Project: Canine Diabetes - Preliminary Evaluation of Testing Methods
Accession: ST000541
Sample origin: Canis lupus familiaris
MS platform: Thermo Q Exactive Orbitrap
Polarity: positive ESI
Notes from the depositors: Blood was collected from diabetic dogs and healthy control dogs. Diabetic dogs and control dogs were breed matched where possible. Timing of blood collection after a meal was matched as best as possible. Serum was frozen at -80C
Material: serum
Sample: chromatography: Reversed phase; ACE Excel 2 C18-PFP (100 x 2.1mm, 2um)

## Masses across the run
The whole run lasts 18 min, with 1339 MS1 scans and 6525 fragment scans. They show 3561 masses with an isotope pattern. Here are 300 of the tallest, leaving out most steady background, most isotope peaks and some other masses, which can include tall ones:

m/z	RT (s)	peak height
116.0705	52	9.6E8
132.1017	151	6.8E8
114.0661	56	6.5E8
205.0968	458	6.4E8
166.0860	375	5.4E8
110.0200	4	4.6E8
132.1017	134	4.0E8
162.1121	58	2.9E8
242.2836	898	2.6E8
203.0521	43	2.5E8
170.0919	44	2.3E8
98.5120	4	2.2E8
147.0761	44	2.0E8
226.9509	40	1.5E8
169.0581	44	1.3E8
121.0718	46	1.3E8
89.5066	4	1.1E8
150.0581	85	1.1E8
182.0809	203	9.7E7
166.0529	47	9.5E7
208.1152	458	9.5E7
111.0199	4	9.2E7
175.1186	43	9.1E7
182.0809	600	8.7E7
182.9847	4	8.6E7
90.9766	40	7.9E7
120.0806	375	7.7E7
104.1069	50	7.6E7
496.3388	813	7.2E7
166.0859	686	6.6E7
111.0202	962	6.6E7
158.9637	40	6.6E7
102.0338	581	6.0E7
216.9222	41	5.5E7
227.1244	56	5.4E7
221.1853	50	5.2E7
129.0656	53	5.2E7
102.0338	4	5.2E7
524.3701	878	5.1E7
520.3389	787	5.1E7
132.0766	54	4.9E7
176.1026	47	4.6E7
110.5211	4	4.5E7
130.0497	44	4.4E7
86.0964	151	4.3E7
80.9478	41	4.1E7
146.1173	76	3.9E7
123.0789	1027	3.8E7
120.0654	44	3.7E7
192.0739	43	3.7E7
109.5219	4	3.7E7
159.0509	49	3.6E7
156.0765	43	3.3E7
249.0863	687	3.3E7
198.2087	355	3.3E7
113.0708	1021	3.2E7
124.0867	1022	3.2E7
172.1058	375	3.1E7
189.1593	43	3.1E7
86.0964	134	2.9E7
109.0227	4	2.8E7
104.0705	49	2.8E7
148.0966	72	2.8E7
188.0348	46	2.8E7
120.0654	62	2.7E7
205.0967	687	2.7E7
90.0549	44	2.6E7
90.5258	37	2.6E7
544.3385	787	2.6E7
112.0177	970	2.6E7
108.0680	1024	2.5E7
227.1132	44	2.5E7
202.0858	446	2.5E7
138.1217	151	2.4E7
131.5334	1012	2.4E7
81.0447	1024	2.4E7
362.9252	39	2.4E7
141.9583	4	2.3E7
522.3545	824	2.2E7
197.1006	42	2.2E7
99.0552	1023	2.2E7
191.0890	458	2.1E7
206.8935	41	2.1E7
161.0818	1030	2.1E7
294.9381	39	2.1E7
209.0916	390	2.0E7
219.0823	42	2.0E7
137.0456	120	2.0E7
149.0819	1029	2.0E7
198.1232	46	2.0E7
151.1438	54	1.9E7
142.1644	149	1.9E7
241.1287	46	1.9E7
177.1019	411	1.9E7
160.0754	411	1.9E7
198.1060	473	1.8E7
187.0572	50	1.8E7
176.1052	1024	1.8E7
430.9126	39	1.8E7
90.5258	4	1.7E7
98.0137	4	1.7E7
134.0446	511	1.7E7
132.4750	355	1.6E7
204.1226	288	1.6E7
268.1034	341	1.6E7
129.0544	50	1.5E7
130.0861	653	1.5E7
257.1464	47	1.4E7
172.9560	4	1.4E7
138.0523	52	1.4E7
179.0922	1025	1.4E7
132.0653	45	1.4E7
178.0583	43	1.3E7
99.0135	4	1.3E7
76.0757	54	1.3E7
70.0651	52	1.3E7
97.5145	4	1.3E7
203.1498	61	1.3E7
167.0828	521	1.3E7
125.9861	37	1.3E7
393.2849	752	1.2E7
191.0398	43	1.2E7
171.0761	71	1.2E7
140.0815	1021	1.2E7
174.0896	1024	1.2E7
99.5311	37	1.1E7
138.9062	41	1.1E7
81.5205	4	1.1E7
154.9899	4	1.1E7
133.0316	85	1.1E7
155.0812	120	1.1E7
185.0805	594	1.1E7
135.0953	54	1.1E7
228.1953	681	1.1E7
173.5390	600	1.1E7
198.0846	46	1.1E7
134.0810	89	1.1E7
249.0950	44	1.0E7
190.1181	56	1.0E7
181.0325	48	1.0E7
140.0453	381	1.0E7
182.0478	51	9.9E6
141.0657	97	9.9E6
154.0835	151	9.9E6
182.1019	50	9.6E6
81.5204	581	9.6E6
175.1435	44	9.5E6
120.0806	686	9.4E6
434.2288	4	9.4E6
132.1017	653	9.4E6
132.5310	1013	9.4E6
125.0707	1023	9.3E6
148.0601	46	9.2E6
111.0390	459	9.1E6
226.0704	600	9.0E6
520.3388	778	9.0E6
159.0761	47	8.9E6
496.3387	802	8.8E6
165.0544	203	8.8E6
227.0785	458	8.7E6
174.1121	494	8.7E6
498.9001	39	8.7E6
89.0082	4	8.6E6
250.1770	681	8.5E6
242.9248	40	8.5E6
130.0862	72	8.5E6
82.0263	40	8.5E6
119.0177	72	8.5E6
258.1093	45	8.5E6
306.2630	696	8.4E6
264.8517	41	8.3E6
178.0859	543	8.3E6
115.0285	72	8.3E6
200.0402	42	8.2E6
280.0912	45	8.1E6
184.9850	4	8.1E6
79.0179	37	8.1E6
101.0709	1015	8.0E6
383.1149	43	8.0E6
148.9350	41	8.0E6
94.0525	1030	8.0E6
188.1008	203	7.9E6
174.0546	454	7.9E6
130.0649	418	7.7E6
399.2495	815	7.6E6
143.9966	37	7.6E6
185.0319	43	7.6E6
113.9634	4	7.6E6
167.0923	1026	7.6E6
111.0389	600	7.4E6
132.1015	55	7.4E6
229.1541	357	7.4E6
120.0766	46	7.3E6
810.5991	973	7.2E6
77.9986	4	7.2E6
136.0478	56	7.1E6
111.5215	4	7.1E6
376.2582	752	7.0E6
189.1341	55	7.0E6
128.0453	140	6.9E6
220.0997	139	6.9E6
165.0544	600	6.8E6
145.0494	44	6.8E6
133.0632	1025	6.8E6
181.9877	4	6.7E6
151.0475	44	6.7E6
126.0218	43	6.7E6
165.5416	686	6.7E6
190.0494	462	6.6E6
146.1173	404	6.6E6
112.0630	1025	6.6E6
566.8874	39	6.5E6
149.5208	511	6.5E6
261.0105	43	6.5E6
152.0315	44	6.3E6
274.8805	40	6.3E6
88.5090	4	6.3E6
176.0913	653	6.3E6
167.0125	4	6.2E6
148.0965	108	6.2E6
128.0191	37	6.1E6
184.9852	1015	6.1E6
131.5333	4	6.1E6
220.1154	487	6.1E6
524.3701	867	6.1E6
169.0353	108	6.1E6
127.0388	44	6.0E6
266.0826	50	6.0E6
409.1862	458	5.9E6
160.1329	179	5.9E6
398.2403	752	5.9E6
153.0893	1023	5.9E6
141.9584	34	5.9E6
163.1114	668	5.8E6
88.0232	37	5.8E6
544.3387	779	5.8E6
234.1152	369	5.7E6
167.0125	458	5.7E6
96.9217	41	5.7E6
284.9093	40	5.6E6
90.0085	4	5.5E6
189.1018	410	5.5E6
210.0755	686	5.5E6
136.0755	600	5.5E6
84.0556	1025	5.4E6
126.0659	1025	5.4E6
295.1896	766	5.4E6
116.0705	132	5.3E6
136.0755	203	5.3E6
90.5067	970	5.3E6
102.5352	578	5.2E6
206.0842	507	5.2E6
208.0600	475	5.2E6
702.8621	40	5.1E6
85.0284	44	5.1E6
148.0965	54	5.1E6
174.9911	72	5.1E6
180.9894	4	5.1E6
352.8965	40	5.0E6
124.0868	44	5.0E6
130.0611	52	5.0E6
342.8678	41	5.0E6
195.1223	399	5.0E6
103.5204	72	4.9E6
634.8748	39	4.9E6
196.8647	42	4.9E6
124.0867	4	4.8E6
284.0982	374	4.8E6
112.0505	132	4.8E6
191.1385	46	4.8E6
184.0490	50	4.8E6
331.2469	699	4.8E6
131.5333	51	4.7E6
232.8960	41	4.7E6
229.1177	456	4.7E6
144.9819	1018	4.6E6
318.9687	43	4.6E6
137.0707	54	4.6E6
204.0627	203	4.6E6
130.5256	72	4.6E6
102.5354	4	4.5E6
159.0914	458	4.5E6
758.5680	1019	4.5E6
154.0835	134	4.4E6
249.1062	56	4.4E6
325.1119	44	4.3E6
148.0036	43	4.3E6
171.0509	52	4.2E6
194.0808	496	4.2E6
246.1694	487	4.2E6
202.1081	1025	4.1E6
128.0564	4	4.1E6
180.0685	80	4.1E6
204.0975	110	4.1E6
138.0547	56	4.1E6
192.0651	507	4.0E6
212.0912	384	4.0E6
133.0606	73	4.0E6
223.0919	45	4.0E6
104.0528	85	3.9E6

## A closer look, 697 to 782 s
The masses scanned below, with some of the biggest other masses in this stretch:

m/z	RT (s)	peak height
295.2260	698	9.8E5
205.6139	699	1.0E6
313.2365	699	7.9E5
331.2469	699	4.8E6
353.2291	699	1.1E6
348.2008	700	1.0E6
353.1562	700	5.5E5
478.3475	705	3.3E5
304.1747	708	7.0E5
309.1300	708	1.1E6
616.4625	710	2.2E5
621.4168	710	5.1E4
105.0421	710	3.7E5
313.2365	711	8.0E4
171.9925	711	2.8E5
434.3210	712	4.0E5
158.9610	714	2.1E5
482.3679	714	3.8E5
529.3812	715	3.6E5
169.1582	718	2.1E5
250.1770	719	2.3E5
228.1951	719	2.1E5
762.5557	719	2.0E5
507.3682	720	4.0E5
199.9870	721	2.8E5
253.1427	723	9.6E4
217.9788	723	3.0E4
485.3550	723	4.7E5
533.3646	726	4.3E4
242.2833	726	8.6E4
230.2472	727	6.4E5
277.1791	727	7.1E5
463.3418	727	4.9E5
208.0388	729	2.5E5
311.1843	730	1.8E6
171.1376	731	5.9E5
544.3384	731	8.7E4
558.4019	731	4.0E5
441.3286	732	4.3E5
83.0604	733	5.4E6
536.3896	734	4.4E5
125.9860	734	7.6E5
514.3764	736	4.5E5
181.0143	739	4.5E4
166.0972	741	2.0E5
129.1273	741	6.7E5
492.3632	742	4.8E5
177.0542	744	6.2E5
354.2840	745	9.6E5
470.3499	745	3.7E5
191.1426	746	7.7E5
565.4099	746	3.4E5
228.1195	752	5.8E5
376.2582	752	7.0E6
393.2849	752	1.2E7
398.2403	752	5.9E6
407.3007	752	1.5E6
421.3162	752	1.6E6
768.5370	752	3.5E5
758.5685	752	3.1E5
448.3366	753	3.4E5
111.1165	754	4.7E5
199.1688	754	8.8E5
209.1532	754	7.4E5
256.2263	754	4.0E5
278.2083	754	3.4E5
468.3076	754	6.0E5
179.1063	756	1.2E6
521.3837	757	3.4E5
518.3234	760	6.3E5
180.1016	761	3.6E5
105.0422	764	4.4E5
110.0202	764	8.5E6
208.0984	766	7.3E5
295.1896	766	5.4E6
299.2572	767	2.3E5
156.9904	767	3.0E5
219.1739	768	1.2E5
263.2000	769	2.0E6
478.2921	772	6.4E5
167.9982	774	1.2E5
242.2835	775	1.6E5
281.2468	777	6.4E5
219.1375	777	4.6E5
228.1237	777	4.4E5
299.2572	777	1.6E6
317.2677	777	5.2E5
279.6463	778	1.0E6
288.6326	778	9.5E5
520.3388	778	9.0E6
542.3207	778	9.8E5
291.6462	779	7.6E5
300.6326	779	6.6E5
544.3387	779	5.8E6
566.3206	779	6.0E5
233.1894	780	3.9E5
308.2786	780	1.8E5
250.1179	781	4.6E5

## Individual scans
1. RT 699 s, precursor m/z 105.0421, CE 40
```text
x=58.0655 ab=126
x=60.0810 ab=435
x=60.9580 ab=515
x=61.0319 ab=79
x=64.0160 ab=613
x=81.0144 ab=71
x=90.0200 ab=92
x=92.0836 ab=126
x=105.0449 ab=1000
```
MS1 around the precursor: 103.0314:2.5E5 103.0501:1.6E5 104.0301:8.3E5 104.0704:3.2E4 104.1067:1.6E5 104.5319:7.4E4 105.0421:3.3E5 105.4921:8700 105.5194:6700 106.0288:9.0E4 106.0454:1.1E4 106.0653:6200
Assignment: Not annotated.

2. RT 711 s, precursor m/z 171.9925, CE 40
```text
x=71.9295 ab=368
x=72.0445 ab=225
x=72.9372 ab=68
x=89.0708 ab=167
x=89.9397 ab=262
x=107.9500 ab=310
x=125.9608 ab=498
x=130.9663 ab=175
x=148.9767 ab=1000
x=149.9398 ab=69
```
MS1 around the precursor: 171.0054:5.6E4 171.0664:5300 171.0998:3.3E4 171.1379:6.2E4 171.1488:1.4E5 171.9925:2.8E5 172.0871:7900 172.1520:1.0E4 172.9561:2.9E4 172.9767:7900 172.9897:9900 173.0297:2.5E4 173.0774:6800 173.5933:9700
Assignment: Likely inorganic or metal-containing ion. Estimated probability 0.80.

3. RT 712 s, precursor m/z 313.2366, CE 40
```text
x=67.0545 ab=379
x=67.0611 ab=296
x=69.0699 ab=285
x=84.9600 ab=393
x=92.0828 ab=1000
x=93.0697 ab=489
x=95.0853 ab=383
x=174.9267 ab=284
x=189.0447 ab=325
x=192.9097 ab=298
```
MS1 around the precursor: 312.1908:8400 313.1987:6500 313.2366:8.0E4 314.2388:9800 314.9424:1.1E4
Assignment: Ion C18H33O4+, likely [M+H]+ of C18H32O4; structure open. Much of the strong signal is not assigned to this ion.

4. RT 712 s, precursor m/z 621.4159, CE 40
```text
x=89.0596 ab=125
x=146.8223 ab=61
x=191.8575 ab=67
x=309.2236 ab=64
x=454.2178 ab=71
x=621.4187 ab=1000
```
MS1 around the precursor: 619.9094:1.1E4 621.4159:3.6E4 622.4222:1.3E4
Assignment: Best ion formula, uncertain: C30H62NaO11+. This ion alone may not settle the call.

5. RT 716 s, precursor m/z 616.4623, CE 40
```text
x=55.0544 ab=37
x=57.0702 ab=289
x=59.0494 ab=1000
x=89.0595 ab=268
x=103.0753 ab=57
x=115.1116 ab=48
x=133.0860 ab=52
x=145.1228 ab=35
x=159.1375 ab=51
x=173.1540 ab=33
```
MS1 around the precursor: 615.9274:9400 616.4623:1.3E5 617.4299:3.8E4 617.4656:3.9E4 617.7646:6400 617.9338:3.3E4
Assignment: [M+NH4]+ of C30H62O11; a weak lead is CCCCCCCCCCOCCOCCOCCOCCOCCOCCOCCOCCOCCOCCO or something close to it. Estimated probability 0.50. Likely class: Organooxygen compounds.
Annotated peaks:
  m/z 159.1375 C9H19O2+
  m/z 133.0860 C6H13O3+
  m/z 115.1116 C7H15O+
  m/z 103.0753 C5H11O2+
  m/z 89.0595 C4H9O2+
  m/z 59.0494 C3H7O+
  m/z 57.0702 C4H9+

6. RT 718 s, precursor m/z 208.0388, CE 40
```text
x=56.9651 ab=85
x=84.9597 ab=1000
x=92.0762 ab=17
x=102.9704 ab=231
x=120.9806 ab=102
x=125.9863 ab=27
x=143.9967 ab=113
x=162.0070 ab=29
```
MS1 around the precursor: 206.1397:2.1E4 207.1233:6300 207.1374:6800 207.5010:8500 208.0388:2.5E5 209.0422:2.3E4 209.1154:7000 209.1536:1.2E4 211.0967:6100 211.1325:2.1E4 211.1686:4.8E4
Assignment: Likely inorganic or metal-containing ion. Estimated probability 0.80.

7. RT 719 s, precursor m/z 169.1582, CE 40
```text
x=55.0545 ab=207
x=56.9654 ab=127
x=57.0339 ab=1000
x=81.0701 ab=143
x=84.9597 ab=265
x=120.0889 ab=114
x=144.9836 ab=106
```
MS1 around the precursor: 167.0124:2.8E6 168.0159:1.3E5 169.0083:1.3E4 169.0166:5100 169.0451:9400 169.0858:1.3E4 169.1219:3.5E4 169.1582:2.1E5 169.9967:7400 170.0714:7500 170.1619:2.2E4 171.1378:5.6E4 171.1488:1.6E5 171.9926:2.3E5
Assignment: The ion is C11H21O+. Estimated probability 0.99.
Annotated peaks:
  m/z 81.0701 C6H9+
  m/z 57.0339 C3H5O+
  m/z 55.0545 C4H7+
Possible structures (probability):
  0.28 Pentyl hexanoate, CCCCCOC(=O)CCCCC as [M+H-H2O]+
  0.04 2-butylideneheptanal, CCCC=C(C=O)CCCCC as [M+H]+
  0.68 none of these

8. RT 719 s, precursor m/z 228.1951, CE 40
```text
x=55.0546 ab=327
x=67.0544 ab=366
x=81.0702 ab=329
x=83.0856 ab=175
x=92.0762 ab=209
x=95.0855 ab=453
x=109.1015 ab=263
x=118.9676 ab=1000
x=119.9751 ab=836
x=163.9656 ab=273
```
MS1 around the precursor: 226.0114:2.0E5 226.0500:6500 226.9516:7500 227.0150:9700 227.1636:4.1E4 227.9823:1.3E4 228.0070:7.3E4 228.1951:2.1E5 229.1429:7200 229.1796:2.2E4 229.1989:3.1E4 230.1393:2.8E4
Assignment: Best ion formula, uncertain: C13H26NO2+. The call may need more than this one scan. Much of the strong signal is not assigned to this ion.

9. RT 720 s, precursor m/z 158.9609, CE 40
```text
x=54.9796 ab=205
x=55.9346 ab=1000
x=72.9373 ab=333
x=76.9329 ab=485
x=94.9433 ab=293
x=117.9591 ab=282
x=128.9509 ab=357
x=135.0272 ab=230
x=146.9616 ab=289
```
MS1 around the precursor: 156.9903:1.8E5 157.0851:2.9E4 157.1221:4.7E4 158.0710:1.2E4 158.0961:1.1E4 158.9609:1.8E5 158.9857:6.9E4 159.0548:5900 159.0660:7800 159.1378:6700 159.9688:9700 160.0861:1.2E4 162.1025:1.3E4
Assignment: Likely inorganic or metal-containing ion. Estimated probability 0.80.

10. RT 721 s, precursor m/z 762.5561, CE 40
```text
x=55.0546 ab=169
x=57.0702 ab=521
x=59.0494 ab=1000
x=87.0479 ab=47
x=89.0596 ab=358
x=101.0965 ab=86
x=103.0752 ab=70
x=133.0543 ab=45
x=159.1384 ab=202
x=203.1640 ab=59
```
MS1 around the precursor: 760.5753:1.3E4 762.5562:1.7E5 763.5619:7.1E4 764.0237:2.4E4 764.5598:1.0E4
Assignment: Best ion formula, uncertain: C37H80NO14+. Estimated probability 0.82. Likely class: Organooxygen compounds. This scan alone may not settle the call.
Annotated peaks:
  m/z 203.1640 C11H23O3+
  m/z 159.1384 C9H19O2+
  m/z 103.0752 C5H11O2+
  m/z 101.0965 C6H13O+
  m/z 89.0596 C4H9O2+
  m/z 59.0494 C3H7O+
  m/z 57.0702 C4H9+
  m/z 55.0546 C4H7+

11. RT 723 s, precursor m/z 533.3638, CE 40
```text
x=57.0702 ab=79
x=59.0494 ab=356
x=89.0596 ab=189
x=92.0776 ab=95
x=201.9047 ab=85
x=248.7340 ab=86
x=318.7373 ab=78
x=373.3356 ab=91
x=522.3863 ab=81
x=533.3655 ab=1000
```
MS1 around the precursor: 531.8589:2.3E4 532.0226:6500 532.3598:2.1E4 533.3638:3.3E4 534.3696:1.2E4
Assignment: Ion C26H54NaO9+, likely [M+Na]+ of C26H54O9; structure open. Estimated probability 0.75. Likely class: Organooxygen compounds. This ion alone may not settle the call.
Annotated peaks:
  m/z 533.3655 precursor
  m/z 89.0596 C4H9O2+
  m/z 59.0494 C3H7O+
  m/z 57.0702 C4H9+

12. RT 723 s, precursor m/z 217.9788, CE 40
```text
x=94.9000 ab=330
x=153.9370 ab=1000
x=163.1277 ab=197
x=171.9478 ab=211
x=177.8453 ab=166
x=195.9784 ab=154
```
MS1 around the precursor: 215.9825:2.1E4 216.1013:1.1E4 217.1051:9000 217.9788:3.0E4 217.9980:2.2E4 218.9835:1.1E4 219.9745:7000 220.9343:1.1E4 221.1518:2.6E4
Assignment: Likely inorganic or metal-containing ion. Estimated probability 0.80.

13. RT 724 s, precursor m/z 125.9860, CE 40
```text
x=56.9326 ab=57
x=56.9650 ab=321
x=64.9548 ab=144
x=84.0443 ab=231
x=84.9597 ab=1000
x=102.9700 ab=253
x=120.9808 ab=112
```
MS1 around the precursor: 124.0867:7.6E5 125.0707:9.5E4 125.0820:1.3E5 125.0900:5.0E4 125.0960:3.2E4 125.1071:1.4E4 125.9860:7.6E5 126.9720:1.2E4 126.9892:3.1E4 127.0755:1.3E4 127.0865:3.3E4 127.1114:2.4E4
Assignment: Likely calcium adduct ion: CaC3H4NO2+. Estimated probability 0.65.

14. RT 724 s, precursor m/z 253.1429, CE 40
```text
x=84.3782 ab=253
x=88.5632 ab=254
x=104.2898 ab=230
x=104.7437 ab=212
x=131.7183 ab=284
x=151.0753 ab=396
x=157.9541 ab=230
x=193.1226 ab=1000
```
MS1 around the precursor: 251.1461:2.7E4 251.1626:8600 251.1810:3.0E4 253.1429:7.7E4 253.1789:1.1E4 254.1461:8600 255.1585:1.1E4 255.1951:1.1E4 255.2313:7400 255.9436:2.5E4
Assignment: The ion is C14H21O4+. Much of the strong signal is not assigned to this ion.

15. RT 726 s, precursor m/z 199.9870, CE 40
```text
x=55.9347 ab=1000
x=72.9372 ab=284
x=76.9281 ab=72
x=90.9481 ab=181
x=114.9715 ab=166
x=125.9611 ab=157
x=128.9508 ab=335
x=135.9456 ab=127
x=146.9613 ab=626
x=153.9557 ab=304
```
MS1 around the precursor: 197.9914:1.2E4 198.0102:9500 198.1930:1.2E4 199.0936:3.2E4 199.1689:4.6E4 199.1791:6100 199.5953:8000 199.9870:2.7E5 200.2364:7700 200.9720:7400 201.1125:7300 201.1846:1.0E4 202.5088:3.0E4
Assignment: Likely inorganic or metal-containing ion. Estimated probability 0.80.

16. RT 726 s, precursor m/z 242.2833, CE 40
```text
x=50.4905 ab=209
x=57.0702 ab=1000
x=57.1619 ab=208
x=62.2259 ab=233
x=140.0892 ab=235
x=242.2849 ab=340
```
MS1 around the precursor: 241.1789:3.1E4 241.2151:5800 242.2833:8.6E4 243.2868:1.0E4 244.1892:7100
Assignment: Best ion formula, uncertain: C16H36N+. Estimated probability 0.90. Likely class: Organonitrogen compounds. This scan alone may not settle the call.
Annotated peaks:
  m/z 242.2849 precursor
  m/z 57.0702 C4H9+

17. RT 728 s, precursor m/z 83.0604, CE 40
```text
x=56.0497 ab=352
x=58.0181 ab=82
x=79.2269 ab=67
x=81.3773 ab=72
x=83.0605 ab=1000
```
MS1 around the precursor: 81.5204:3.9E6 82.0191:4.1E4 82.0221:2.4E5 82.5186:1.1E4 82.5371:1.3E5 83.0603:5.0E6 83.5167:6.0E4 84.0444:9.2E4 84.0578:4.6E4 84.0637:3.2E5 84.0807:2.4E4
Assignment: The ion is C4H7N2+. This scan alone may not settle the call. Estimated probability 0.97.
Annotated peaks:
  m/z 83.0605 precursor
  m/z 56.0497 C3H6N+
Possible structures for C4H6N2 [M+H]+ (probability):
  0.19 Fomepizole, Cc1cn[nH]c1
  0.05 1-Methylimidazole, Cn1ccnc1
  0.76 none of these

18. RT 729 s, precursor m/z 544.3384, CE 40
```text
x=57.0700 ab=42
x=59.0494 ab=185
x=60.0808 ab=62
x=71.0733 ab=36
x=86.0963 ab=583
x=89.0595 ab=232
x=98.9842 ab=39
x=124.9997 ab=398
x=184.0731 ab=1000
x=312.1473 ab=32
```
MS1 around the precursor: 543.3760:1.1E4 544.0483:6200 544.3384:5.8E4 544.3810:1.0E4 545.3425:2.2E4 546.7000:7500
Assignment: Likely the lipid LPC 20:4 (C28H50NO7P, [M+H]+). Estimated probability 0.76.
Annotated peaks:
  m/z 184.0731 C5H15NO4P+
  m/z 124.9997 C2H6O4P+
  m/z 86.0963 C5H12N+
  m/z 60.0808 C3H10N+
  m/z 59.0494 C3H7O+
  m/z 57.0700 C4H9+

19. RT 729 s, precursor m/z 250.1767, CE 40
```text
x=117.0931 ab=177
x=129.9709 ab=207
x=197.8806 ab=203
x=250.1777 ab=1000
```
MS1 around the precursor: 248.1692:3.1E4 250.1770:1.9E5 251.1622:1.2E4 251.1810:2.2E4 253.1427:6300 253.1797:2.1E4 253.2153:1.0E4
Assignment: Best ion formula, uncertain: C13H25NNaO2+. This ion alone may not settle the call.

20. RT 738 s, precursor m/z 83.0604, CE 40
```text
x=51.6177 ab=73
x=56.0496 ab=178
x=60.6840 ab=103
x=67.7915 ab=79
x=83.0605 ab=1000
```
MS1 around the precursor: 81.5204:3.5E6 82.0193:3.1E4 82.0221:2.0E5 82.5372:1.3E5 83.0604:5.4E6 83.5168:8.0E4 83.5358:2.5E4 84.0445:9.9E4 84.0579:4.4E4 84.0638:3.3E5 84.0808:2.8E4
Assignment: The ion is C4H7N2+. Possibly formed in the source.

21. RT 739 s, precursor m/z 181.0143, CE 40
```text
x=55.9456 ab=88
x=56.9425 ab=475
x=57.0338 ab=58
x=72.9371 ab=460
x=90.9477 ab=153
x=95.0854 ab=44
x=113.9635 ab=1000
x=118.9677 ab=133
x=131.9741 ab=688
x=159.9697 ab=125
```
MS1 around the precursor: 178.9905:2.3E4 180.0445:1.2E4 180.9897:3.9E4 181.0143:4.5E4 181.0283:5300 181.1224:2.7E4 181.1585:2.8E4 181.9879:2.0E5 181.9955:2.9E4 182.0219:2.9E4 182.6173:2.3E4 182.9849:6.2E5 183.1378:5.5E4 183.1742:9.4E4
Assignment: Likely inorganic or metal-containing ion. Estimated probability 0.80. The spectrum may be mixed.

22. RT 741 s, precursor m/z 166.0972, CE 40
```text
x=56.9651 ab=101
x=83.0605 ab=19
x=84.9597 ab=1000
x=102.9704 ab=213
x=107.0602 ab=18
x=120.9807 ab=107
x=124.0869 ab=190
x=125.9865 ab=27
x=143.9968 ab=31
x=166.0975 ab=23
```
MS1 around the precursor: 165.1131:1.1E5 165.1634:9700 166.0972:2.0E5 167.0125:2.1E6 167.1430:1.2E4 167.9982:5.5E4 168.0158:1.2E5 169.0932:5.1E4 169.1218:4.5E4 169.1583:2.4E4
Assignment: Best ion formula, uncertain: C8H12N3O+. The call may need more than this one scan. Much of the strong signal is not assigned to this ion.

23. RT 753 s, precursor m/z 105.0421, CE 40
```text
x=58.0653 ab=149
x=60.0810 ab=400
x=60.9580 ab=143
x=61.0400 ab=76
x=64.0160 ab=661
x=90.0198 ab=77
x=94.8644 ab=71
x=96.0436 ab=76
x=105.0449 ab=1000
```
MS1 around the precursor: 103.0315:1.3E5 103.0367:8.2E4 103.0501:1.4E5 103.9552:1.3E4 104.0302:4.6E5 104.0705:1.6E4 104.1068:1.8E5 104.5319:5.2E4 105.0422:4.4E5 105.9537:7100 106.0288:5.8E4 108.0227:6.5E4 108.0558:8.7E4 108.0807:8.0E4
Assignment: Unknown.

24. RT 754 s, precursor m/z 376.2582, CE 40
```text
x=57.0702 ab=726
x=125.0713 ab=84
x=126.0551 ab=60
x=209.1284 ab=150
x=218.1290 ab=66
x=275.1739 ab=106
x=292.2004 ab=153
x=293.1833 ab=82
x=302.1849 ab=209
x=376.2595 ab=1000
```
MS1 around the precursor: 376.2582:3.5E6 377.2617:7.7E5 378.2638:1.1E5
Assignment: Likely CC(C)(C)C(=O)Nc1cc(NC(=O)C(C)(C)C)cc(NC(=O)C(C)(C)C)c1 (C21H33N3O3, [M+H]+). Estimated probability 0.75.
Annotated peaks:
  m/z 376.2595 precursor
  m/z 218.1290 C12H16N3O+
  m/z 209.1284 C11H17N2O2+
  m/z 126.0551 C6H8NO2+
  m/z 125.0713 C6H9N2O+
  m/z 57.0702 C4H9+ from *C(C)(C)C
Possible structures for C21H33N3O3 [M+H]+ (probability):
  0.75 CC(C)(C)C(=O)Nc1cc(NC(=O)C(C)(C)C)cc(NC(=O)C(C)(C)C)c1
  0.25 none of these

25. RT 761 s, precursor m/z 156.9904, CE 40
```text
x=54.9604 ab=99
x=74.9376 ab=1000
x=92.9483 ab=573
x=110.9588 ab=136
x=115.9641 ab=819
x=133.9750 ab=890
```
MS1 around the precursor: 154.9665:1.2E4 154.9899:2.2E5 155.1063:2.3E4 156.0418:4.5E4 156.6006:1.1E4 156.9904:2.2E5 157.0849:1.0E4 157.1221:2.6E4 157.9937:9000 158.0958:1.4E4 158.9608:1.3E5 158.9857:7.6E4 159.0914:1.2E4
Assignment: Likely inorganic or metal-containing ion. Estimated probability 0.80.

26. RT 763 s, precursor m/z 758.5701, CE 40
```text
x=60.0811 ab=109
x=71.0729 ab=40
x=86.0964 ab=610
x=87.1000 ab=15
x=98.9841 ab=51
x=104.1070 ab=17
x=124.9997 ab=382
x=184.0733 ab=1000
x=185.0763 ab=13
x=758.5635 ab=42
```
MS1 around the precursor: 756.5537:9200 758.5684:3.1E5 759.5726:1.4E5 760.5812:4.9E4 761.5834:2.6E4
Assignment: Lipid: PC 34:2 (C42H80NO8P, [M+H]+). Sum composition; the individual chains are not resolved.
Annotated peaks:
  m/z 758.5635 precursor
  m/z 184.0733 C5H15NO4P+
  m/z 124.9997 C2H6O4P+
  m/z 98.9841 H4O4P+
  m/z 86.0964 C5H12N+
  m/z 60.0811 C3H10N+

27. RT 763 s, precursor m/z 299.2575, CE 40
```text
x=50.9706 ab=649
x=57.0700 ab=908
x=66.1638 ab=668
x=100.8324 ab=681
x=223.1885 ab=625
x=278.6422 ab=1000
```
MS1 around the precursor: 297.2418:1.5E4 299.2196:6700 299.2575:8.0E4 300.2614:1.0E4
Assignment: The ion is C18H35O3+. This scan alone may not settle the call. Much of the strong signal is not assigned to this ion.

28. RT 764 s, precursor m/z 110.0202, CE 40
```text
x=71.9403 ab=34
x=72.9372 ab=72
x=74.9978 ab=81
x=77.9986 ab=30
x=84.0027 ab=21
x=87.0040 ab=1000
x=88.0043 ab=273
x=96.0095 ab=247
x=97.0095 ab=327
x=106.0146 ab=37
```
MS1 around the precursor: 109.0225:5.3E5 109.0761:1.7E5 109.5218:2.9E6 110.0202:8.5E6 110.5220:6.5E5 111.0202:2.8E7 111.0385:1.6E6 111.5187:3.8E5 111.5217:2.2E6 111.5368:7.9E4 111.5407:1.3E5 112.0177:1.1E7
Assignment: Likely inorganic or metal-containing ion. This scan alone may not settle the call. Estimated probability 0.90.

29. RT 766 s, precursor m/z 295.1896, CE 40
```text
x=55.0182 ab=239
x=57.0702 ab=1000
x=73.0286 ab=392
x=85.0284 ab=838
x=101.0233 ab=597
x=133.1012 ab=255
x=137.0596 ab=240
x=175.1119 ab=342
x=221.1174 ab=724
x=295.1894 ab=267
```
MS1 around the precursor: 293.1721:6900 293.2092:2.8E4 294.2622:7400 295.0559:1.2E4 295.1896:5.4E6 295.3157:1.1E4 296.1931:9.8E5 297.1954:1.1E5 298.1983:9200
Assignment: Ion C17H27O4+, likely [M+H]+ of C17H26O4; structure open. Estimated probability 0.87.
Annotated peaks:
  m/z 295.1894 precursor
  m/z 221.1174 C13H17O3+
  m/z 175.1119 C12H15O+
  m/z 137.0596 C8H9O2+
  m/z 133.1012 C10H13+
  m/z 101.0233 C4H5O3+
  m/z 85.0284 C4H5O2+
  m/z 73.0286 C3H5O2+
  m/z 57.0702 C4H9+
  m/z 55.0182 C3H3O+

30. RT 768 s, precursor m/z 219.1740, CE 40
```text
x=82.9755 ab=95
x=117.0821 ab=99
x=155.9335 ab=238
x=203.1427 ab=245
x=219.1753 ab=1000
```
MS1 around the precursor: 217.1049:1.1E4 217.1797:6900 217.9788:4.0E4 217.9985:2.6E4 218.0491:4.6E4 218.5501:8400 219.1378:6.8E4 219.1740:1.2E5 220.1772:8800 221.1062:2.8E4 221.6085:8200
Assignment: Best ion formula, uncertain: C15H23O+.

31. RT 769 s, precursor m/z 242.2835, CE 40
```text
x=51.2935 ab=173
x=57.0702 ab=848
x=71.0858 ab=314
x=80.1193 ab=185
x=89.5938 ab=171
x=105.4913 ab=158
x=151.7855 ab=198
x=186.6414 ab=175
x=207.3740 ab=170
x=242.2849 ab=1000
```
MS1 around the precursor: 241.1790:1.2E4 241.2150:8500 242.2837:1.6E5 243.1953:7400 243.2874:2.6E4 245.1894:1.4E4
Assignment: The ion is C16H36N+.

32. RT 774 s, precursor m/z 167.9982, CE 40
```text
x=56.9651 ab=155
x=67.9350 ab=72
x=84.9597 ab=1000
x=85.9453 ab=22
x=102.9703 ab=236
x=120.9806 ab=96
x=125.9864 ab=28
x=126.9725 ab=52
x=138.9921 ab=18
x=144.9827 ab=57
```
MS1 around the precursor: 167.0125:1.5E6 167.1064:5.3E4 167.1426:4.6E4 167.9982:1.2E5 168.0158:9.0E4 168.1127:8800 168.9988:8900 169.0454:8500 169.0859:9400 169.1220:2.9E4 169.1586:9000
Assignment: Likely inorganic or metal-containing ion. Estimated probability 0.80.

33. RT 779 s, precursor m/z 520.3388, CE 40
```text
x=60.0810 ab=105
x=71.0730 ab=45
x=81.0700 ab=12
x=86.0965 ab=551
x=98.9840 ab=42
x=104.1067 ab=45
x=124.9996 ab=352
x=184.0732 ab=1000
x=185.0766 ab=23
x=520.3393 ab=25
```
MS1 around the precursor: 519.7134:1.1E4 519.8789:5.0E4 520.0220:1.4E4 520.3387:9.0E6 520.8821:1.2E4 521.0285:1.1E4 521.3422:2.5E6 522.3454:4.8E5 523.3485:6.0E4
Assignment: Fragments are those of a lysophosphatidylcholine. Mass fits LPC 18:2, C26H50NO7P, as [M+H]+.
Annotated peaks:
  m/z 520.3393 precursor
  m/z 184.0732 C5H15NO4P+
  m/z 124.9996 C2H6O4P+
  m/z 104.1067 C5H14NO+
  m/z 98.9840 H4O4P+
  m/z 86.0965 C5H12N+
  m/z 60.0810 C3H10N+

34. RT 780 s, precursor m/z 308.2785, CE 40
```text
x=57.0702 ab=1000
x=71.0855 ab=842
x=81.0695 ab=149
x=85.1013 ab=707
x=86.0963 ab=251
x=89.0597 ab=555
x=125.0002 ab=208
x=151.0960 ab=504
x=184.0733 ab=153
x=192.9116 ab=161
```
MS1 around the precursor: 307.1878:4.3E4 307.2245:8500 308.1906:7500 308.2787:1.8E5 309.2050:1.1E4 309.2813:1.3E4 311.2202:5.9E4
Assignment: The ion is C16H38NO4+. Estimated probability 0.97. Likely class: Organooxygen compounds. This scan alone may not settle the call.
Annotated peaks:
  m/z 151.0960 C6H15O4+
  m/z 85.1013 C6H13+
  m/z 81.0695 C6H9+
  m/z 71.0855 C5H11+
  m/z 57.0702 C4H9+

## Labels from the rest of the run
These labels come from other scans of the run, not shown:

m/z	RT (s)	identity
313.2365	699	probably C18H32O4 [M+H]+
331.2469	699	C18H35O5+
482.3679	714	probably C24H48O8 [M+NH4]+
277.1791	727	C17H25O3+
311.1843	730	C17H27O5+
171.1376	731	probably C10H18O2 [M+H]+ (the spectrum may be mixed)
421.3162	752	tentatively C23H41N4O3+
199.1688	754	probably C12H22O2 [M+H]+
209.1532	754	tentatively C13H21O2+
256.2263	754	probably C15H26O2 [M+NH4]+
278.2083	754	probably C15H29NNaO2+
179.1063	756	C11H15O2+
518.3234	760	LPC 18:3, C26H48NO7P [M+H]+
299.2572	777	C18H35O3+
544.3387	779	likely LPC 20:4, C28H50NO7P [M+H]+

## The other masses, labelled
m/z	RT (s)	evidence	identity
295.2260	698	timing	probably [M+H-2H2O]+ of the molecule that gives 331.2469 (C18H34O5)
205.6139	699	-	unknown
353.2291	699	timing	probably [M+Na]+ of the molecule that gives 331.2469 (C18H34O5)
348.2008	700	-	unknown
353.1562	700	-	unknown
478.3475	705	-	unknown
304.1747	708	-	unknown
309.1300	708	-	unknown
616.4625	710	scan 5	tentatively CCCCCCCCCCOCCOCCOCCOCCOCCOCCOCCOCCOCCOCCO or an isomer, C30H62O11 [M+NH4]+, usually a lab contaminant
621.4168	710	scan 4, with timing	probably [M+Na]+ of the molecule that gives 616.4625 (tentatively CCCCCCCCCCOCCOCCOCCOCCOCCOCCOCCOCCOCCOCCO or an isomer), usually a lab contaminant
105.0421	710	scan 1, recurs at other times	unknown (perhaps background, or a peak's tail)
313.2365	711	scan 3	probably C18H32O4 [M+H]+ (the spectrum may be mixed)
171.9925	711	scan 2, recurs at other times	probably an inorganic or metal-containing ion (perhaps background, or a peak's tail)
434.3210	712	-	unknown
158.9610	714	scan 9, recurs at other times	probably an inorganic or metal-containing ion (perhaps background, or a peak's tail)
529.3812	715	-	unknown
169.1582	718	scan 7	C11H21O+
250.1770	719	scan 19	tentatively C13H25NNaO2+
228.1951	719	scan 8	tentatively C13H26NO2+ (the spectrum may be mixed)
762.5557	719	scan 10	tentatively C37H80NO14+
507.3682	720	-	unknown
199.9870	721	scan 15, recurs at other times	probably an inorganic or metal-containing ion (perhaps background, or a peak's tail)
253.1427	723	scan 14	probably C14H21O4+ (the spectrum may be mixed)
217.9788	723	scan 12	probably an inorganic or metal-containing ion
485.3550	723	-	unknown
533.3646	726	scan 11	probably C26H54O9 [M+Na]+
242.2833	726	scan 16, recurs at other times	tentatively C16H36N+ (perhaps background, or a peak's tail)
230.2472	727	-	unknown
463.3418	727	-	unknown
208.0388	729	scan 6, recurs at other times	probably an inorganic or metal-containing ion (perhaps background, or a peak's tail)
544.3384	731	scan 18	likely LPC 20:4, C28H50NO7P [M+H]+
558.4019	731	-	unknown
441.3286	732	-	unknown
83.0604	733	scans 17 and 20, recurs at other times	probably C4H7N2+ (perhaps background, or a peak's tail)
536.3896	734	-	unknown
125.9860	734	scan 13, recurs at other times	probably a calcium adduct ion (perhaps background, or a peak's tail)
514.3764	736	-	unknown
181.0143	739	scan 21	probably an inorganic or metal-containing ion
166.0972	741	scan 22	tentatively C8H12N3O+ (the spectrum may be mixed)
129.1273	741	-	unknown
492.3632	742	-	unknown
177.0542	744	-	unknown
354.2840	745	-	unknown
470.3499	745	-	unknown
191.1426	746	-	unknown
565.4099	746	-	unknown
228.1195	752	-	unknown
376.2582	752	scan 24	likely CC(C)(C)C(=O)Nc1cc(NC(=O)C(C)(C)C)cc(NC(=O)C(C)(C)C)c1, C21H33N3O3 [M+H]+, usually a lab contaminant
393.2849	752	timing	probably [M+NH4]+ of the molecule that gives 376.2582 (C21H33N3O3), usually a lab contaminant
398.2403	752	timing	probably [M+Na]+ of the molecule that gives 376.2582 (C21H33N3O3), usually a lab contaminant
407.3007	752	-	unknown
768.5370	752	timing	probably [2M+NH4]+ of the molecule that gives 376.2582 (C21H33N3O3), usually a lab contaminant
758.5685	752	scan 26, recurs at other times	PC 34:2, C42H80NO8P [M+H]+ (perhaps background, or a peak's tail)
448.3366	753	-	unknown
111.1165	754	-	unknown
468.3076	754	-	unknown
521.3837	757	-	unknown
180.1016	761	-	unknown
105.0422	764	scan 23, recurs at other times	unknown (perhaps background, or a peak's tail)
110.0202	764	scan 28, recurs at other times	probably an inorganic or metal-containing ion (perhaps background, or a peak's tail)
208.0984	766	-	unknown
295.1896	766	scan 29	probably C17H26O4 [M+H]+
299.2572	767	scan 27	probably C18H35O3+ (the spectrum may be mixed)
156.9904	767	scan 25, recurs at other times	probably an inorganic or metal-containing ion (perhaps background, or a peak's tail)
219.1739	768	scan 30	tentatively C15H23O+
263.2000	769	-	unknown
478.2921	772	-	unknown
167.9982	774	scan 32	probably an inorganic or metal-containing ion
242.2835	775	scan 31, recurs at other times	probably C16H36N+ (perhaps background, or a peak's tail)
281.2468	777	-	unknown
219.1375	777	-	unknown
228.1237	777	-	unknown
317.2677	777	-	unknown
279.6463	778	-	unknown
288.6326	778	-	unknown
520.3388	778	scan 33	LPC 18:2, C26H50NO7P [M+H]+
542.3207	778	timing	probably [M+Na]+ of the molecule that gives 520.3388 (LPC 18:2)
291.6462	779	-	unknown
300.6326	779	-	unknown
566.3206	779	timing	probably [M+Na]+ of the molecule that gives 544.3387 (likely LPC 20:4)
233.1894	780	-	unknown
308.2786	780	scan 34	probably C16H38NO4+
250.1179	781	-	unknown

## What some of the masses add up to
- At 699 s, 3 masses probably come from one molecule, C18H34O5: 331.2469 [M+H]+, 353.2291 [M+Na]+ and 295.2260 [M+H-2H2O]+.
- At 710 s, 2 masses probably come from one molecule, tentatively CCCCCCCCCCOCCOCCOCCOCCOCCOCCOCCOCCOCCOCCO or an isomer (C30H62O11), usually a lab contaminant: 616.4625 [M+NH4]+ and 621.4168 [M+Na]+.
- At 752 s, 4 masses probably come from one molecule, likely CC(C)(C)C(=O)Nc1cc(NC(=O)C(C)(C)C)cc(NC(=O)C(C)(C)C)c1 (C21H33N3O3), usually a lab contaminant: 376.2582 [M+H]+, 398.2403 [M+Na]+, 393.2849 [M+NH4]+ and 768.5370 [2M+NH4]+.
- At 778 s, 2 masses probably come from one molecule, LPC 18:2 (C26H50NO7P): 520.3388 [M+H]+ and 542.3207 [M+Na]+.
- At 779 s, 2 masses probably come from one molecule, likely LPC 20:4 (C28H50NO7P): 544.3387 [M+H]+ and 566.3206 [M+Na]+.